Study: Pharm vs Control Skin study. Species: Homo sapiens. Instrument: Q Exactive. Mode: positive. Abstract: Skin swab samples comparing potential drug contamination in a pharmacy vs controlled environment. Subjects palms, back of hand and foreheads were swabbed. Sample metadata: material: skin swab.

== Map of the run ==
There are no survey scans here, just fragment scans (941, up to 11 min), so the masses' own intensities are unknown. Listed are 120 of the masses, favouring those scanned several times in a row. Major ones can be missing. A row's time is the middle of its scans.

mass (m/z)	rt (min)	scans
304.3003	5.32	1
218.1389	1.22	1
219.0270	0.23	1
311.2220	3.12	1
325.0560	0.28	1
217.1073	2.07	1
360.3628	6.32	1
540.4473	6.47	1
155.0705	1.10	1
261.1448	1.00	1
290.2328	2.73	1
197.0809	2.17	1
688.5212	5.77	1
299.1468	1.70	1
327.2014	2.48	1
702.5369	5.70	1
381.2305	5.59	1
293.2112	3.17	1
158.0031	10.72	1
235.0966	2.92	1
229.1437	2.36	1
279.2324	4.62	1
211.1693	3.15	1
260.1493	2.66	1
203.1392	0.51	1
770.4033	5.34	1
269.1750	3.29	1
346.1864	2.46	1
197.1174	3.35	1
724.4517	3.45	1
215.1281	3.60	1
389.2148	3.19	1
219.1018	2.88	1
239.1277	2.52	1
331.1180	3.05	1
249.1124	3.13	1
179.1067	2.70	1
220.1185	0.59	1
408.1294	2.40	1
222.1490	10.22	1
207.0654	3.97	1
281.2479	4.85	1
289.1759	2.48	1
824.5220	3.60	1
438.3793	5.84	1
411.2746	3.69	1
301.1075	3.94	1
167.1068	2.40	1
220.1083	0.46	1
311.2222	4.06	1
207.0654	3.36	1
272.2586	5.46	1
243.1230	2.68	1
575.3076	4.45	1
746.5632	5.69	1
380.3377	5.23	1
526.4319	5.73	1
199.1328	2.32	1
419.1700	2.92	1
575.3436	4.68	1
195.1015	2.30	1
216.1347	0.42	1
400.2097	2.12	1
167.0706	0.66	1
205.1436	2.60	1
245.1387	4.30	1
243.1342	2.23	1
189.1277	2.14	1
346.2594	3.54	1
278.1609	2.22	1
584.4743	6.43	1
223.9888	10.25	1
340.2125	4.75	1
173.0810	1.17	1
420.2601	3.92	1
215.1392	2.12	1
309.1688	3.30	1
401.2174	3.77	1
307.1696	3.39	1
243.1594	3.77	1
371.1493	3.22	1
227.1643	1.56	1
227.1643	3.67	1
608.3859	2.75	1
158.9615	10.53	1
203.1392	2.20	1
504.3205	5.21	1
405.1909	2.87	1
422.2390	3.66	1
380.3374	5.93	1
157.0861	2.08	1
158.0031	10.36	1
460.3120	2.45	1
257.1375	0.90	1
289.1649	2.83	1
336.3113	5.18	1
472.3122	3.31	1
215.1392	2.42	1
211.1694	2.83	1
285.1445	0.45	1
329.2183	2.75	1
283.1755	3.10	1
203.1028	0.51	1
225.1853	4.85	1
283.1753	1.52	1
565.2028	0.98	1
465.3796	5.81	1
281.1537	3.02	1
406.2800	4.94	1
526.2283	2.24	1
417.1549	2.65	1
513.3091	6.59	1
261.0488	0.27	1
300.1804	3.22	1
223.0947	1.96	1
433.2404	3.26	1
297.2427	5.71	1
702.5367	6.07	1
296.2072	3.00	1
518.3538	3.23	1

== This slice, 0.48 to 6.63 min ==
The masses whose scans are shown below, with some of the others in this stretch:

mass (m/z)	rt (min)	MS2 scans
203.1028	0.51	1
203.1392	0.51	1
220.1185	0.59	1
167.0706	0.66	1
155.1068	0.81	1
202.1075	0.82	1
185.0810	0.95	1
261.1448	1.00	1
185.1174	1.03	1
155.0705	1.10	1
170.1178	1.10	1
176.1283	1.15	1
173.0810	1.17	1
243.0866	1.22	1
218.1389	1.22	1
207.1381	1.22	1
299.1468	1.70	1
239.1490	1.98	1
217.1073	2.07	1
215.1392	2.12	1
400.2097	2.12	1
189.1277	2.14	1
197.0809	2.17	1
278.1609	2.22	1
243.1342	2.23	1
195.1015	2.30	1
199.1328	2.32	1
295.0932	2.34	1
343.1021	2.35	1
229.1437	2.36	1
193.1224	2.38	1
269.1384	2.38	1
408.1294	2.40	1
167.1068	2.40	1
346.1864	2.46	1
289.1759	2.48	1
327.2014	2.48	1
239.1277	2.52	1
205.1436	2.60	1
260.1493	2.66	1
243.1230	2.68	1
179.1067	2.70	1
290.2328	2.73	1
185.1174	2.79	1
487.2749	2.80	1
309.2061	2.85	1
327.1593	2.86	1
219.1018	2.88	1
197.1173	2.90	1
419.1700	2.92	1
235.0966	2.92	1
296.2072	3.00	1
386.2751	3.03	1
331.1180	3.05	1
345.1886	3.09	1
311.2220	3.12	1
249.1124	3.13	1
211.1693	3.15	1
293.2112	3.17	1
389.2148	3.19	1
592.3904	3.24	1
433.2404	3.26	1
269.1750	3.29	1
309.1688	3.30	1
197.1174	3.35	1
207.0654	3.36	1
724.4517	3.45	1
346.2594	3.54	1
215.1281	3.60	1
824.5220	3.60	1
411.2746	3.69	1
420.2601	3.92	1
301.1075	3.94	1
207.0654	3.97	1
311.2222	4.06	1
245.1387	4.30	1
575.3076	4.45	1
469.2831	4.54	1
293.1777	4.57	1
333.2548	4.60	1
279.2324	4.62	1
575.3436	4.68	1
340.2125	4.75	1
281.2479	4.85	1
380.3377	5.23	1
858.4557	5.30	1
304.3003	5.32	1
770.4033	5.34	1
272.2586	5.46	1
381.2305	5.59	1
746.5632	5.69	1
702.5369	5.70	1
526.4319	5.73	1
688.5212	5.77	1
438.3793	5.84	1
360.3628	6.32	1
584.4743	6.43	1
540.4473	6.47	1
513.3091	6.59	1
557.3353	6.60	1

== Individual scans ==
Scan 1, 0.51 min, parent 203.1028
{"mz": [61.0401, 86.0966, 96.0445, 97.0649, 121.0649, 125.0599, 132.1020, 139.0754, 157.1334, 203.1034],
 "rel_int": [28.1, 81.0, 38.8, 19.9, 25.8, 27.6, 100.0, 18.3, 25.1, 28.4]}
Best ion formula, uncertain: C8H15N2O4+.
Peak formulas, by exact mass:
  m/z 86.0966 C5H12N+ (loss of C3H3NO4)
  m/z 96.0445 C5H6NO+ (loss of C3H9NO3)
  m/z 97.0649 C6H9O+ (loss of C2H6N2O3)
  m/z 125.0599 C7H9O2+ (loss of CH6N2O2)
  m/z 132.1020 C6H14NO2+ (loss of C2HNO2)
  m/z 203.1034 precursor

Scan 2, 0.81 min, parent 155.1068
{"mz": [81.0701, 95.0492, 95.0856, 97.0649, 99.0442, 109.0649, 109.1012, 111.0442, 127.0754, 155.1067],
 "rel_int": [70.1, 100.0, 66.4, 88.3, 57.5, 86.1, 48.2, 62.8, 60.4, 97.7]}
Ion C9H15O2+, likely [M+H]+ of C9H14O2; structure open.
Peak formulas, by exact mass:
  m/z 81.0701 C6H9+ (loss of C3H6O2)
  m/z 95.0492 C6H7O+ (loss of C3H8O)
  m/z 95.0856 C7H11+ (loss of C2H4O2)
  m/z 97.0649 C6H9O+ (loss of C3H6O)
  m/z 99.0442 C5H7O2+ (loss of C4H8)
  m/z 109.0649 C7H9O+ (loss of C2H6O)
  m/z 109.1012 C8H13+ (loss of CH2O2)
  m/z 111.0442 C6H7O2+ (loss of C3H8)
  m/z 127.0754 C7H11O2+ (loss of C2H4)
  m/z 155.1067 precursor

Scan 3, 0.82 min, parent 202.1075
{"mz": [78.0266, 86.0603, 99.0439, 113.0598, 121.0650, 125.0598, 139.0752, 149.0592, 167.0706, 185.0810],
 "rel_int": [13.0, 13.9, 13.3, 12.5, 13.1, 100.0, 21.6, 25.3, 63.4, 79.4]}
Ion formula C9H16NO4+; adduct and structure open.
Peak formulas, by exact mass:
  m/z 99.0439 C5H7O2+ (loss of C4H9NO2)
  m/z 113.0598 C6H9O2+ (loss of C3H7NO2)
  m/z 121.0650 C8H9O+
  m/z 125.0598 C7H9O2+ (loss of C2H7NO2)
  m/z 139.0752 C8H11O2+ (loss of CH5NO2)
  m/z 149.0592 C9H9O2+ (loss of 2 H2O + NH3)
  m/z 167.0706 C9H11O3+ (loss of H2O + NH3)
  m/z 185.0810 C9H13O4+ (loss of NH3)

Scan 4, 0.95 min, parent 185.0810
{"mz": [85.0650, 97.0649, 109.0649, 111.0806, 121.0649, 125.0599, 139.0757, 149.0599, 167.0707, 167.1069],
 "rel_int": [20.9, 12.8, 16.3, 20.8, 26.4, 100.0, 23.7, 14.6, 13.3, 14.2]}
Level 3: related to the [M+H]+ ion of Hydroxyphenyllactic acid, O=C(O)C(O)Cc1ccc(O)cc1, with +H2 (+2.0157 Da). So [M+H]+ of C9H12O4. The scaffold is a hypothesis.
Peak formulas, by exact mass:
  m/z 97.0649 C6H9O+ (loss of C3H4O3)
  m/z 109.0649 C7H9O+ (loss of C2H4O3)
  m/z 111.0806 C7H11O+ (loss of C2H2O3)
  m/z 121.0649 C8H9O+ (loss of CH2O2 + H2O)
  m/z 125.0599 C7H9O2+ (loss of C2H4O2)
  m/z 139.0757 C8H11O2+ (loss of CH2O2)
  m/z 149.0599 C9H9O2+ (loss of 2 H2O)
  m/z 167.0707 C9H11O3+ (loss of H2O)

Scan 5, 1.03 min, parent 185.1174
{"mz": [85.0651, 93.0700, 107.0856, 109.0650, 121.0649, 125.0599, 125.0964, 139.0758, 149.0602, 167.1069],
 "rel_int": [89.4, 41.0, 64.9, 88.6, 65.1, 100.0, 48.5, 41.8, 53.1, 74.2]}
Ion formula C10H17O3+; adduct and structure open.
Peak formulas, by exact mass:
  m/z 85.0651 C5H9O+ (loss of C5H8O2)
  m/z 93.0700 C7H9+ (loss of C3H8O3)
  m/z 107.0856 C8H11+ (loss of C2H6O3)
  m/z 109.0650 C7H9O+ (loss of C3H8O2)
  m/z 121.0649 C8H9O+
  m/z 125.0599 C7H9O2+ (loss of C3H8O)
  m/z 125.0964 C8H13O+ (loss of C2H4O2)
  m/z 139.0758 C8H11O2+ (loss of C2H6O)
  m/z 167.1069 C10H15O2+ (loss of H2O)

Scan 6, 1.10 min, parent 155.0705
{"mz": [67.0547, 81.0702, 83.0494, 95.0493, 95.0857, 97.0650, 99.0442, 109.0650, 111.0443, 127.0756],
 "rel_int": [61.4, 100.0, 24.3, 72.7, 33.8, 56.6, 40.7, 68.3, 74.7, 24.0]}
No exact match. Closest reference: 2-(hydroxymethyl)benzoic acid, O=C(O)c1ccccc1CO ([M+H]+ 153.0546), shifted by +2.0157 (+H2). Likely C8H10O3, observed as [M+H]+. Reads as two more hydrogens (a reduced form). Treat the relationship as a lead only.
Peak formulas, by exact mass:
  m/z 67.0547 C5H7+ (loss of C3H4O3)
  m/z 81.0702 C6H9+ (loss of C2H2O3)
  m/z 83.0494 C5H7O+ (loss of C3H4O2)
  m/z 95.0493 C6H7O+ (loss of C2H4O2)
  m/z 97.0650 C6H9O+ (loss of C2H2O2)
  m/z 99.0442 C5H7O2+ (loss of C3H4O)
  m/z 109.0650 C7H9O+ (loss of CH2O2)
  m/z 111.0443 C6H7O2+ (loss of C2H4O)
  m/z 127.0756 C7H11O2+ (loss of CO)

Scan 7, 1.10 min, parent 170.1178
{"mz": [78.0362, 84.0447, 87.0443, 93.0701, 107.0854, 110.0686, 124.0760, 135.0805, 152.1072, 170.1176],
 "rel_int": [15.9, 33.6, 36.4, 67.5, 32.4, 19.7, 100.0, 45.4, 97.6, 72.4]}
Ion formula C9H16NO2+; adduct and structure open.
Peak formulas, by exact mass:
  m/z 84.0447 C4H6NO+ (loss of C5H10O)
  m/z 87.0443 C4H7O2+ (loss of C5H9N)
  m/z 93.0701 C7H9+ (loss of C2H7NO2)
  m/z 107.0854 C8H11+ (loss of CH5NO2)
  m/z 124.0760 C7H10NO+ (loss of C2H6O)
  m/z 135.0805 C9H11O+ (loss of H2O + NH3)
  m/z 152.1072 C9H14NO+ (loss of H2O)
  m/z 170.1176 precursor

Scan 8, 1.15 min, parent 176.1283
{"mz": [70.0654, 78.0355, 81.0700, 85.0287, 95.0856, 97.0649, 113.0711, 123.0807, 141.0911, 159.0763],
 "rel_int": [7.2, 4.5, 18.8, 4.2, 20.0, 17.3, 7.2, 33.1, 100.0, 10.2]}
Ion C8H18NO3+, likely [M+NH4]+ of C8H14O3; structure open.
Peak formulas, by exact mass:
  m/z 81.0700 C6H9+
  m/z 85.0287 C4H5O2+
  m/z 95.0856 C7H11+
  m/z 97.0649 C6H9O+
  m/z 123.0807 C8H11O+ (loss of 2 H2O + NH3)
  m/z 141.0911 C8H13O2+ (loss of H2O + NH3)

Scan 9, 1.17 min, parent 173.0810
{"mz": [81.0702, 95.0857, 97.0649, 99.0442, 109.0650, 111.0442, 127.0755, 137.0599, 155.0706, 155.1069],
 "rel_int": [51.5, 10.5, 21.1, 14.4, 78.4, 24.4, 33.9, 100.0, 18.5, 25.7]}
Ion formula C8H13O4+; adduct and structure open.
Peak formulas, by exact mass:
  m/z 81.0702 C6H9+ (loss of C2H4O4)
  m/z 95.0857 C7H11+ (loss of CH2O4)
  m/z 97.0649 C6H9O+ (loss of C2H4O3)
  m/z 99.0442 C5H7O2+ (loss of C3H6O2)
  m/z 109.0650 C7H9O+ (loss of CH2O2 + H2O)
  m/z 111.0442 C6H7O2+ (loss of C2H6O2)
  m/z 127.0755 C7H11O2+ (loss of CH2O2)
  m/z 137.0599 C8H9O2+ (loss of 2 H2O)
  m/z 155.0706 C8H11O3+ (loss of H2O)

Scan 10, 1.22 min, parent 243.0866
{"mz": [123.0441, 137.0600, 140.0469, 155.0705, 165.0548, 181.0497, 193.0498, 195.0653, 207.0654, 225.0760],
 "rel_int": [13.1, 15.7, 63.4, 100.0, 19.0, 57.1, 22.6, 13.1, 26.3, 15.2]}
Ion C11H15O6+, likely [M+H]+ of C11H14O6; structure open.
Peak formulas, by exact mass:
  m/z 123.0441 C7H7O2+ (loss of C4H8O4)
  m/z 137.0600 C8H9O2+ (loss of C3H6O4)
  m/z 140.0469 C7H8O3+•
  m/z 155.0705 C8H11O3+ (loss of C3H4O3)
  m/z 165.0548 C9H9O3+ (loss of C2H6O3)
  m/z 181.0497 C9H9O4+ (loss of C2H6O2)
  m/z 193.0498 C10H9O4+
  m/z 195.0653 C10H11O4+ (loss of CH4O2)
  m/z 207.0654 C11H11O4+ (loss of 2 H2O)
  m/z 225.0760 C11H13O5+ (loss of H2O)
Candidates for C11H14O6 [M+H]+, with the chance of each:
  2,3-dihydroxy-1-(4-hydroxy-3,5-dimethoxyphenyl)propan-1-one, COc1cc(C(=O)C(O)CO)cc(OC)c1O, p=48%
  methyl 2-hydroxy-2-(4-hydroxy-3,5-dimethoxyphenyl)acetate, COC(=O)C(O)c1cc(OC)c(O)c(OC)c1, p=4%
  none of these, p=48%

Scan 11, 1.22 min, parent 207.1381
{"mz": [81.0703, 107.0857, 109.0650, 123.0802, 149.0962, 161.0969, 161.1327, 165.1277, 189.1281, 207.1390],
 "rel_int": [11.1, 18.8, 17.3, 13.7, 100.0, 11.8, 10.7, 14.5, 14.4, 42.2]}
Ion formula C13H19O2+; adduct and structure open.
Peak formulas, by exact mass:
  m/z 81.0703 C6H9+ (loss of C7H10O2)
  m/z 107.0857 C8H11+ (loss of C5H8O2)
  m/z 109.0650 C7H9O+ (loss of C6H10O)
  m/z 123.0802 C8H11O+ (loss of C5H8O)
  m/z 149.0962 C10H13O+ (loss of C3H6O)
  m/z 161.0969 C11H13O+ (loss of C2H6O)
  m/z 161.1327 C12H17+ (loss of CH2O2)
  m/z 165.1277 C11H17O+ (loss of C2H2O)
  m/z 189.1281 C13H17O+ (loss of H2O)
  m/z 207.1390 precursor

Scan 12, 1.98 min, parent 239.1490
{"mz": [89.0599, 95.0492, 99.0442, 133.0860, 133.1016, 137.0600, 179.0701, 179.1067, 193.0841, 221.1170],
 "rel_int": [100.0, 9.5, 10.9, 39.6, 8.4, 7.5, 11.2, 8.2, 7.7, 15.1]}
Best ion formula, uncertain: C10H23O6+.
Peak formulas, by exact mass:
  m/z 89.0599 C4H9O2+ (loss of C6H14O4)
  m/z 95.0492 C6H7O+
  m/z 99.0442 C5H7O2+
  m/z 133.0860 C6H13O3+ (loss of C4H10O3)
  m/z 137.0600 C8H9O2+
Candidates for C10H22O6 [M+H]+, with the chance of each:
  pentaethylene glycol, OCCOCCOCCOCCOCCO, p=43%
  none of these, p=57%

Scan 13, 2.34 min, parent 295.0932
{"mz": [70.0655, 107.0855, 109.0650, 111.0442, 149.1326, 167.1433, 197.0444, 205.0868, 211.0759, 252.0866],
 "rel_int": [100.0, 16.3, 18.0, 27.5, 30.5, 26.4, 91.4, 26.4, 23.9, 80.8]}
Precursor loses HNCO to 252.0866. Low-mass fragments fit 111.0442 C6H7O2+, 109.0650 C7H9O+, 107.0855 C8H11+, 70.0655 C4H8N+. Often a marker: 70.0655 (proline immonium); isomers are possible. Tentative formulas, best first: C13H15N2O6+ 0.16. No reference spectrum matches.

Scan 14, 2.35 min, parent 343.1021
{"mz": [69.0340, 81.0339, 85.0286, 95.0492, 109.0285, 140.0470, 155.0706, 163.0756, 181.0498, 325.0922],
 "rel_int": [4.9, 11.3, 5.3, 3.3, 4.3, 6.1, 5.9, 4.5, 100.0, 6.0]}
Tentatively COc1cc(C(=O)OCC2OC(O)C(O)C(O)C2O)cc(OC)c1O or a related isomer (C15H20O10, [M+H-H2O]+).
Peak formulas, by exact mass:
  m/z 69.0340 C4H5O+
  m/z 81.0339 C5H5O+
  m/z 85.0286 C4H5O2+
  m/z 109.0285 C6H5O2+
  m/z 155.0706 C8H11O3+ (loss of C7H8O6)
  m/z 163.0756 C10H11O2+ (loss of C5H8O7)
  m/z 181.0498 C9H9O4+ (loss of C6H10O5)
  m/z 325.0922 C15H17O8+ (loss of H2O)

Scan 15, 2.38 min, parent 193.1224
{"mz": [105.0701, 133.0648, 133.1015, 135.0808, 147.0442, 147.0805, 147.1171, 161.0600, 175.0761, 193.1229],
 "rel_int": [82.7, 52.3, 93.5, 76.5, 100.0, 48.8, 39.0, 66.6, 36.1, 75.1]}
Ion formula C12H17O2+; adduct and structure open.
Peak formulas, by exact mass:
  m/z 105.0701 C8H9+ (loss of C4H8O2)
  m/z 133.0648 C9H9O+ (loss of C3H8O)
  m/z 133.1015 C10H13+ (loss of C2H4O2)
  m/z 135.0808 C9H11O+ (loss of C3H6O)
  m/z 147.0805 C10H11O+ (loss of C2H6O)
  m/z 147.1171 C11H15+ (loss of CH2O2)
  m/z 193.1229 precursor
Candidates for C12H18O3 [M+H-H2O]+, with the chance of each:
  Jasmonic acid, CCC=CCC1C(=O)CCC1CC(=O)O, p=11%
  none of these, p=89%

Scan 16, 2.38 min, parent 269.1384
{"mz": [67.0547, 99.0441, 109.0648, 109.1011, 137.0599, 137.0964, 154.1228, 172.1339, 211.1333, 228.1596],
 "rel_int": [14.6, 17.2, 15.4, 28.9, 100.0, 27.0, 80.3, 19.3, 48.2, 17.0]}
Ion formula C14H21O5+; adduct and structure open. A better scan would help confirm this.
Peak formulas, by exact mass:
  m/z 67.0547 C5H7+
  m/z 99.0441 C5H7O2+ (loss of C9H14O3)
  m/z 109.0648 C7H9O+ (loss of C7H12O4)
  m/z 109.1011 C8H13+ (loss of C6H8O5)
  m/z 137.0599 C8H9O2+ (loss of C6H12O3)
  m/z 137.0964 C9H13O+ (loss of C5H8O4)
  m/z 211.1333 C12H19O3+ (loss of C2H2O2)

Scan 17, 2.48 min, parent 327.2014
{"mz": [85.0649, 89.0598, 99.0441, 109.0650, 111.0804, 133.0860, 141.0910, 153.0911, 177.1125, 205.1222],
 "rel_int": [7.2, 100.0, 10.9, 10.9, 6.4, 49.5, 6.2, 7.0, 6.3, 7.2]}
[M+H]+ of C14H30O8; probably heptaethylene glycol, OCCOCCOCCOCCOCCOCCOCCO or a near isomer.
Peak formulas, by exact mass:
  m/z 85.0649 C5H9O+
  m/z 89.0598 C4H9O2+
  m/z 99.0441 C5H7O2+
  m/z 109.0650 C7H9O+
  m/z 111.0804 C7H11O+
  m/z 133.0860 C6H13O3+ (loss of C8H18O5)
  m/z 141.0910 C8H13O2+
  m/z 153.0911 C9H13O2+
  m/z 177.1125 C8H17O4+ (loss of C6H14O4)
Candidates for C14H30O8 [M+H]+, with the chance of each:
  heptaethylene glycol, OCCOCCOCCOCCOCCOCCOCCO, p=48%
  none of these, p=52%

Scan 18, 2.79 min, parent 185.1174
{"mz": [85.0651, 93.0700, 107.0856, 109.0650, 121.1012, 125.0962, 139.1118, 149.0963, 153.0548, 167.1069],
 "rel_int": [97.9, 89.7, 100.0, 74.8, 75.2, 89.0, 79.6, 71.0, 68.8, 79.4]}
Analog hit: 3-hydroxy-4-decenoic acid | CCCCCC=CC(O)CC(=O)O | [M+H-H2O]+ | delta +15.9949 | +O. Ion formula C10H17O3+. The scaffold is a hypothesis.
Peak formulas, by exact mass:
  m/z 85.0651 C5H9O+ (loss of C5H8O2)
  m/z 93.0700 C7H9+ (loss of C3H8O3)
  m/z 107.0856 C8H11+ (loss of C2H6O3)
  m/z 109.0650 C7H9O+ (loss of C3H8O2)
  m/z 125.0962 C8H13O+ (loss of C2H4O2)
  m/z 139.1118 C9H15O+ (loss of CH2O2)
  m/z 149.0963 C10H13O+ (loss of 2 H2O)
  m/z 167.1069 C10H15O2+ (loss of H2O)

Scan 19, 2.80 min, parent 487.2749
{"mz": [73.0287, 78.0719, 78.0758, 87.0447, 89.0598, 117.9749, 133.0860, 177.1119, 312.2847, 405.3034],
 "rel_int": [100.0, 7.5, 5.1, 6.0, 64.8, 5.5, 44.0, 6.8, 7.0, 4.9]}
Best ion formula, uncertain: C21H43O12+.
Peak formulas, by exact mass:
  m/z 73.0287 C3H5O2+
  m/z 87.0447 C4H7O2+
  m/z 89.0598 C4H9O2+
  m/z 133.0860 C6H13O3+
  m/z 177.1119 C8H17O4+
Candidates for C21H42O12 [M+H]+, with the chance of each:
  O=COCCOCCOCCOCCOCCOCCOCCOCCOCCOCCO (in silico), p=14%
  none of these, p=86%

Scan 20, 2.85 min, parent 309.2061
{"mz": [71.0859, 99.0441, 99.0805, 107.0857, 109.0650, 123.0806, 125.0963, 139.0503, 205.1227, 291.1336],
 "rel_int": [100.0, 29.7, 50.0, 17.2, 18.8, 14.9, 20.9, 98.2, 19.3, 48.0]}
Ion formula C18H29O4+; adduct and structure open.
Peak formulas, by exact mass:
  m/z 71.0859 C5H11+
  m/z 99.0441 C5H7O2+
  m/z 99.0805 C6H11O+
  m/z 107.0857 C8H11+
  m/z 109.0650 C7H9O+
  m/z 123.0806 C8H11O+ (loss of C10H18O3)
  m/z 125.0963 C8H13O+ (loss of C10H16O3)
  m/z 205.1227 C13H17O2+ (loss of C5H12O2)

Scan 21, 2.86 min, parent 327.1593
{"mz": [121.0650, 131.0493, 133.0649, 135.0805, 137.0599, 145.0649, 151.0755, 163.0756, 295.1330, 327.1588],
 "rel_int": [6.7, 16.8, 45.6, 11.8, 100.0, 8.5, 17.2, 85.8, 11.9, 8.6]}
Ion formula C20H23O4+; adduct and structure open.
Peak formulas, by exact mass:
  m/z 121.0650 C8H9O+
  m/z 131.0493 C9H7O+ (loss of C11H16O3)
  m/z 133.0649 C9H9O+ (loss of C11H14O3)
  m/z 135.0805 C9H11O+ (loss of C11H12O3)
  m/z 137.0599 C8H9O2+ (loss of C12H14O2)
  m/z 145.0649 C10H9O+ (loss of C10H14O3)
  m/z 151.0755 C9H11O2+ (loss of C11H12O2)
  m/z 163.0756 C10H11O2+ (loss of C10H12O2)
  m/z 295.1330 C19H19O3+ (loss of CH4O)
  m/z 327.1588 precursor

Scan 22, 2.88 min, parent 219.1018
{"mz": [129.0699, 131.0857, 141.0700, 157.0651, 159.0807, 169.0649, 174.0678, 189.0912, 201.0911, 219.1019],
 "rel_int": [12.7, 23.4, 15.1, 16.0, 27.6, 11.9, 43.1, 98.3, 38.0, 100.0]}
Ion formula C13H15O3+; adduct and structure open.
Peak formulas, by exact mass:
  m/z 129.0699 C10H9+ (loss of C3H6O3)
  m/z 131.0857 C10H11+ (loss of C3H4O3)
  m/z 141.0700 C11H9+ (loss of C2H6O3)
  m/z 157.0651 C11H9O+ (loss of C2H6O2)
  m/z 159.0807 C11H11O+ (loss of C2H4O2)
  m/z 169.0649 C12H9O+
  m/z 174.0678 C11H10O2+•
  m/z 189.0912 C12H13O2+ (loss of CH2O)
  m/z 201.0911 C13H13O2+ (loss of H2O)
  m/z 219.1019 precursor

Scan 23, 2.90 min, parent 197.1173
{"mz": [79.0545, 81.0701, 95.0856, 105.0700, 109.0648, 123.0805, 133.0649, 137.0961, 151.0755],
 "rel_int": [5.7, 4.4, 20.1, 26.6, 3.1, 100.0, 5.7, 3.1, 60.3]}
Ion formula C11H17O3+; adduct and structure open.
Peak formulas, by exact mass:
  m/z 79.0545 C6H7+ (loss of C5H10O3)
  m/z 81.0701 C6H9+ (loss of C5H8O3)
  m/z 95.0856 C7H11+ (loss of C4H6O3)
  m/z 105.0700 C8H9+ (loss of C3H8O3)
  m/z 123.0805 C8H11O+ (loss of C3H6O2)
  m/z 133.0649 C9H9O+
  m/z 151.0755 C9H11O2+ (loss of C2H6O)

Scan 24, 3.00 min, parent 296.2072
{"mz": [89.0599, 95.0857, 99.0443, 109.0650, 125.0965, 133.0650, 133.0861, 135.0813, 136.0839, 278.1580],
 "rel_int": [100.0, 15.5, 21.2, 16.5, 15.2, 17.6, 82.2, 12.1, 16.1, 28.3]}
Low-mass fragments fit 133.0861 C6H13O3+, 95.0857 C7H11+, 89.0599 C4H9O2+. Often a marker: 133.0861 (polyethylene glycol unit), 89.0599 (polyethylene glycol unit); isomers are possible. Tentative formulas, best first: C13H30NO6+ 0.33. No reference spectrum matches.

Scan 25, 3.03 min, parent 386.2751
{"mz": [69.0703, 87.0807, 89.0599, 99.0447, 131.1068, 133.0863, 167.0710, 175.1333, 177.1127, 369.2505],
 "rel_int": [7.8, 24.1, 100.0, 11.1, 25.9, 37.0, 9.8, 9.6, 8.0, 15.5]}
[M+NH4]+ of C17H36O8; best candidate, uncertain: CCCOCCOCCOCCOCCOCCOCCOCCO.
Peak formulas, by exact mass:
  m/z 69.0703 C5H9+
  m/z 87.0807 C5H11O+
  m/z 89.0599 C4H9O2+
  m/z 99.0447 C5H7O2+
  m/z 131.1068 C7H15O2+
  m/z 133.0863 C6H13O3+
  m/z 167.0710 C9H11O3+
  m/z 175.1333 C9H19O3+
  m/z 177.1127 C8H17O4+
Candidates for C17H36O8 [M+NH4]+, with the chance of each:
  CCCOCCOCCOCCOCCOCCOCCOCCO, p=62%
  CC(C)OCCOCCOCCOCCOCCOCCOCCO, p=6%
  none of these, p=32%

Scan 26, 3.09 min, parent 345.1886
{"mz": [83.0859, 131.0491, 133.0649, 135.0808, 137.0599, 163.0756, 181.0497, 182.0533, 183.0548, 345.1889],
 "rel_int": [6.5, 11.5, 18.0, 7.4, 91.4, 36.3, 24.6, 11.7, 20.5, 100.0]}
Ion C15H30NaO7+, likely [M+Na]+ of C15H30O7; structure open. This ion alone may not settle the call.
Peak formulas, by exact mass:
  m/z 83.0859 C6H11+
  m/z 131.0491 C9H7O+
  m/z 133.0649 C9H9O+
  m/z 135.0808 C9H11O+
  m/z 137.0599 C8H9O2+
  m/z 163.0756 C10H11O2+
  m/z 345.1889 precursor

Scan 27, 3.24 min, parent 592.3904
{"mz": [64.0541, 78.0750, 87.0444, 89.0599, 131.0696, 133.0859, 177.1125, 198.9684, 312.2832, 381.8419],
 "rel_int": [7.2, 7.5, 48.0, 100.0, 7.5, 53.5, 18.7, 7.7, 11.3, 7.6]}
Ion C26H58NO13+, likely [M+NH4]+ of C26H54O13; structure open.
Peak formulas, by exact mass:
  m/z 87.0444 C4H7O2+
  m/z 89.0599 C4H9O2+
  m/z 131.0696 C6H11O3+
  m/z 133.0859 C6H13O3+
  m/z 177.1125 C8H17O4+
Candidates for C26H54O13 [M+NH4]+, with the chance of each:
  CCOCCOCCOCCOCCOCCOCCOCCOCCOCCOCCOCCOCCO, p=16%
  OCCOCCOCCOCCOCCOCCCCOCCOCCOCCOCCOCCOCCO, p=9%
  none of these, p=75%

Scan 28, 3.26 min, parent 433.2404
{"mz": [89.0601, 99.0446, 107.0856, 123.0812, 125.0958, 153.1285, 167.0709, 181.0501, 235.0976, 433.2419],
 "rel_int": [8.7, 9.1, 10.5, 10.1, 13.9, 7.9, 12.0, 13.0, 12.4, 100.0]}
Ion C19H38NaO9+, likely [M+Na]+ of C19H38O9; structure open. This ion alone may not settle the call.
Peak formulas, by exact mass:
  m/z 89.0601 C4H9O2+
  m/z 99.0446 C5H7O2+
  m/z 107.0856 C8H11+
  m/z 123.0812 C8H11O+
  m/z 125.0958 C8H13O+
  m/z 153.1285 C10H17O+
  m/z 167.0709 C9H11O3+
  m/z 181.0501 C9H9O4+
  m/z 235.0976 C13H15O4+
  m/z 433.2419 precursor

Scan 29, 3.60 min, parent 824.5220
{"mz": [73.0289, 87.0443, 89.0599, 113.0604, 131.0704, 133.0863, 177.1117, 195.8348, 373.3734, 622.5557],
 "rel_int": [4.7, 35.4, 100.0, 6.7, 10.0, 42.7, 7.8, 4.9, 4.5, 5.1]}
Best ion formula, uncertain: C37H78NO18+.
Peak formulas, by exact mass:
  m/z 73.0289 C3H5O2+
  m/z 87.0443 C4H7O2+
  m/z 89.0599 C4H9O2+
  m/z 113.0604 C6H9O2+
  m/z 131.0704 C6H11O3+
  m/z 133.0863 C6H13O3+
  m/z 177.1117 C8H17O4+

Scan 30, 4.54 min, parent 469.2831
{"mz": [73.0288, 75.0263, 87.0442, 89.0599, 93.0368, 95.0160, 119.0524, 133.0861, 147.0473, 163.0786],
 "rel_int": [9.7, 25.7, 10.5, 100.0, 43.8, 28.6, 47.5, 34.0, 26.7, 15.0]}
Low-mass fragments fit 133.0861 C6H13O3+, 89.0599 C4H9O2+, 87.0442 C4H7O2+, 73.0288 C3H5O2+. Often a marker: 133.0861 (polyethylene glycol unit), 89.0599 (polyethylene glycol unit); isomers are possible. Tentative formulas, best first: C22H45O8S+ 0.12. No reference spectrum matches.

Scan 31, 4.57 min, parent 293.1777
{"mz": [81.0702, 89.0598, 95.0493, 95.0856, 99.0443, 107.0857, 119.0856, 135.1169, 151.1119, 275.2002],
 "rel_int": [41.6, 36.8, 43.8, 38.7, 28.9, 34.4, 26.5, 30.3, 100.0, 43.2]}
Low-mass fragments fit 135.1169 C10H15+, 119.0856 C9H11+, 107.0857 C8H11+, 95.0856 C7H11+, 89.0598 C4H9O2+, 81.0702 C6H9+. Often a marker: 89.0598 (polyethylene glycol unit); isomers are possible. No confident formula. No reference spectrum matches.

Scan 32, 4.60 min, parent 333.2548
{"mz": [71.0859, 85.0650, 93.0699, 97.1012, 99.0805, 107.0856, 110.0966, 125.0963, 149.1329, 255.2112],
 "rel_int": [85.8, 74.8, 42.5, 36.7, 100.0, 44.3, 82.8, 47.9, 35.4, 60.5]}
Low-mass fragments fit 149.1329 C11H17+, 125.0963 C8H13O+, 110.0966 C7H12N+, 107.0856 C8H11+, 99.0805 C6H11O+, 97.1012 C7H13+, 93.0699 C7H9+, 85.0650 C5H9O+, 71.0859 C5H11+. Tentative formulas, best first: C20H33N2O2+ 0.15. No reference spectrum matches.

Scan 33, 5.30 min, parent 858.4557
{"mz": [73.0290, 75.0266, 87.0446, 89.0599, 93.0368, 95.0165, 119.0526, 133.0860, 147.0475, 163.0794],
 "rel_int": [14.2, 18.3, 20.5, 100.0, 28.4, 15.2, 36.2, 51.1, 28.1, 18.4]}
Low-mass fragments fit 133.0860 C6H13O3+, 89.0599 C4H9O2+, 87.0446 C4H7O2+. Often a marker: 133.0860 (polyethylene glycol unit), 89.0599 (polyethylene glycol unit); isomers are possible. No confident formula. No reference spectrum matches.

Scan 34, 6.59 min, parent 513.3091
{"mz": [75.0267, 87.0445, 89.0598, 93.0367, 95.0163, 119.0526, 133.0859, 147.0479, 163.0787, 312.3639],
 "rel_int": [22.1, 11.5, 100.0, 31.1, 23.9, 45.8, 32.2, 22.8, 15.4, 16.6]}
Tentative formulas, best first: C24H49O9S+ 0.64. If right, neutral C24H48O9S, [M+H]+. If C24H49O9S+: assigned ions: 163.0787 C7H15O2S+, 147.0479 C6H11O2S+, 133.0859 C6H13O3+, 119.0526 C5H11OS+, 95.0163 C2H7O2S+, 93.0367 C3H9OS+, 89.0598 C4H9O2+, 87.0445 C4H7O2+, 75.0267 C3H7S+. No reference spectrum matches.

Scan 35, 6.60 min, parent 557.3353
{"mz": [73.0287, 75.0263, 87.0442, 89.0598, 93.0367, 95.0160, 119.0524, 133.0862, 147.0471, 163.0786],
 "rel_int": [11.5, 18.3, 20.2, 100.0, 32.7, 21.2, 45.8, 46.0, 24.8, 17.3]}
Low-mass fragments fit 133.0862 C6H13O3+, 89.0598 C4H9O2+, 87.0442 C4H7O2+, 73.0287 C3H5O2+. Often a marker: 133.0862 (polyethylene glycol unit), 89.0598 (polyethylene glycol unit); isomers are possible. No confident formula. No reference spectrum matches.

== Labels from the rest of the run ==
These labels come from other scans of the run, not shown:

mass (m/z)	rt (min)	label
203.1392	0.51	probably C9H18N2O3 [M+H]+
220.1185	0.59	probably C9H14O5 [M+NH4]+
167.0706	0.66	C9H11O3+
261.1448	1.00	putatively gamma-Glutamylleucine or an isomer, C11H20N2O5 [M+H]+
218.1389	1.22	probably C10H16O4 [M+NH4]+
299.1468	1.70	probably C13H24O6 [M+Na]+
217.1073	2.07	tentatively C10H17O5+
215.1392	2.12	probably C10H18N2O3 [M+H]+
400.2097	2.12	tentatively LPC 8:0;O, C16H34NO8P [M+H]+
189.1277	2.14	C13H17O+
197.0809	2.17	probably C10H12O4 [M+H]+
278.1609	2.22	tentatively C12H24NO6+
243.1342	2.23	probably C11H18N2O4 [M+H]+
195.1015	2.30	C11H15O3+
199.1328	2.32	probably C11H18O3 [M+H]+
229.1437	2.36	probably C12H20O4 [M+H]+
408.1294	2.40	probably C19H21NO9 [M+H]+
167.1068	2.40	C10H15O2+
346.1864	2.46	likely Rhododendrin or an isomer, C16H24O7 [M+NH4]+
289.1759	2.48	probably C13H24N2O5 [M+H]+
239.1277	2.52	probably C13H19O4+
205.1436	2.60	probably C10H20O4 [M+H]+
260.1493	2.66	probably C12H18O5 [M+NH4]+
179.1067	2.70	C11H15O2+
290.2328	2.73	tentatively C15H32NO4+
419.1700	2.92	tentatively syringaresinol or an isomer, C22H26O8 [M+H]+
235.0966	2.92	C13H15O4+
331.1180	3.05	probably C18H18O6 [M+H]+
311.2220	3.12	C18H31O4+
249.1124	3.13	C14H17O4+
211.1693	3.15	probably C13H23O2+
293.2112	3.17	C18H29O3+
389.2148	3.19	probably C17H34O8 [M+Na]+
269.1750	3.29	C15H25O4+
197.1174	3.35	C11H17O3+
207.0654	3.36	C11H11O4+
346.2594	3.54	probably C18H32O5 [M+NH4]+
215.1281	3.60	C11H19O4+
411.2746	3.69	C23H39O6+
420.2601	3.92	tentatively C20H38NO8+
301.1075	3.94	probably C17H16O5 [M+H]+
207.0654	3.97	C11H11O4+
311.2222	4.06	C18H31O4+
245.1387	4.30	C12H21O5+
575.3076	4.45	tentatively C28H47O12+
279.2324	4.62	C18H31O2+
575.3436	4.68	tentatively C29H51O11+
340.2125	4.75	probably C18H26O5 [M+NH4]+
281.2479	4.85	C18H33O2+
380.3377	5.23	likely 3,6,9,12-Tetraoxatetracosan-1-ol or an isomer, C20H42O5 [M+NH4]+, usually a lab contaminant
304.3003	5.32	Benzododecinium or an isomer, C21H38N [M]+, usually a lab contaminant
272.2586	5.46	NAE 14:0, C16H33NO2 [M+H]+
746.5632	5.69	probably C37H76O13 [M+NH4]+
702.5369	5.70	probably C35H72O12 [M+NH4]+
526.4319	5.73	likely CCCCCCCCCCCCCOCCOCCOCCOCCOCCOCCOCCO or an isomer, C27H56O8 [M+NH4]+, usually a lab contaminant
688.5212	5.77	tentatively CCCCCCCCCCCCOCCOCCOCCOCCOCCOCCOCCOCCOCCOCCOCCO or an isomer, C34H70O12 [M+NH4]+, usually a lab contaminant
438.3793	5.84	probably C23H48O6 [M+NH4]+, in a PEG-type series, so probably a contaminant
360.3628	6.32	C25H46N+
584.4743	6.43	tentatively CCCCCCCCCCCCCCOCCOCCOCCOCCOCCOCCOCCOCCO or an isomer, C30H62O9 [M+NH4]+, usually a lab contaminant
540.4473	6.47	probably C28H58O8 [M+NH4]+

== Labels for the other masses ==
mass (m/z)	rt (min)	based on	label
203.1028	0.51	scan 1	tentatively C8H15N2O4+
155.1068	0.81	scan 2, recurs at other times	probably C9H14O2 [M+H]+ (perhaps background, or a peak's tail)
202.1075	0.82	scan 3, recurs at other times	C9H16NO4+ (perhaps background, or a peak's tail)
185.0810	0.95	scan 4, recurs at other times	probably C9H12O4 [M+H]+ (perhaps background, or a peak's tail)
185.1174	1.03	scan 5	C10H17O3+
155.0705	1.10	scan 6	probably C8H10O3 [M+H]+
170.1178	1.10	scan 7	C9H16NO2+
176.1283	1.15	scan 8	probably C8H14O3 [M+NH4]+
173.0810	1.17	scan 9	C8H13O4+
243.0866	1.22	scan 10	probably C11H14O6 [M+H]+
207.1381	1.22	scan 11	C13H19O2+
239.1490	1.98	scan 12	tentatively C10H23O6+
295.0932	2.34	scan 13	unknown
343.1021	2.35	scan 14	tentatively COc1cc(C(=O)OCC2OC(O)C(O)C(O)C2O)cc(OC)c1O or an isomer, C15H20O10 [M+H-H2O]+
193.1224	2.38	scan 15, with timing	probably [M+H-2H2O]+ of the molecule that gives 229.1437 (C12H20O4)
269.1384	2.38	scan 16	probably C14H21O5+
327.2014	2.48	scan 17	likely heptaethylene glycol or an isomer, C14H30O8 [M+H]+, usually a lab contaminant
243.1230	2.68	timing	probably [M+H]+ of the molecule that gives 260.1493 (C12H18O5)
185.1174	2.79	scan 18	C10H17O3+
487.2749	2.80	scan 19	tentatively C21H43O12+
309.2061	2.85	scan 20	C18H29O4+
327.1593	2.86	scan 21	C20H23O4+
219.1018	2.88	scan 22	C13H15O3+
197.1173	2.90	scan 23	C11H17O3+
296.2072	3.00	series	probably a PEG-type polymer or detergent, in a series with steps of C2H4O
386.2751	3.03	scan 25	tentatively CCCOCCOCCOCCOCCOCCOCCOCCO, C17H36O8 [M+NH4]+, usually a lab contaminant
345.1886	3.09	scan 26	probably C15H30O7 [M+Na]+
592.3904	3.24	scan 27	probably C26H54O13 [M+NH4]+
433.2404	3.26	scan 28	probably C19H38O9 [M+Na]+
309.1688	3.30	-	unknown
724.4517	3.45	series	probably a PEG-type polymer or detergent, in a series with steps of C2H4O
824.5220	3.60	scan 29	tentatively C37H78NO18+
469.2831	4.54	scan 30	unknown
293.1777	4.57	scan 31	unknown
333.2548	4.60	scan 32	unknown
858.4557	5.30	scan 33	unknown
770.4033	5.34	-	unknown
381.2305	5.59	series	probably a PEG-type polymer or detergent, in a series with steps of C2H4O
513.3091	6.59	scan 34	unknown
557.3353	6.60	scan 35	unknown

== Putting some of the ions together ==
- At 2.36 min, 2 masses probably come from one molecule, C12H20O4: 229.1437 [M+H]+ and 193.1224 [M+H-2H2O]+.
- At 2.66 min, 2 masses probably come from one molecule, C12H18O5: 260.1493 [M+NH4]+ and 243.1230 [M+H]+.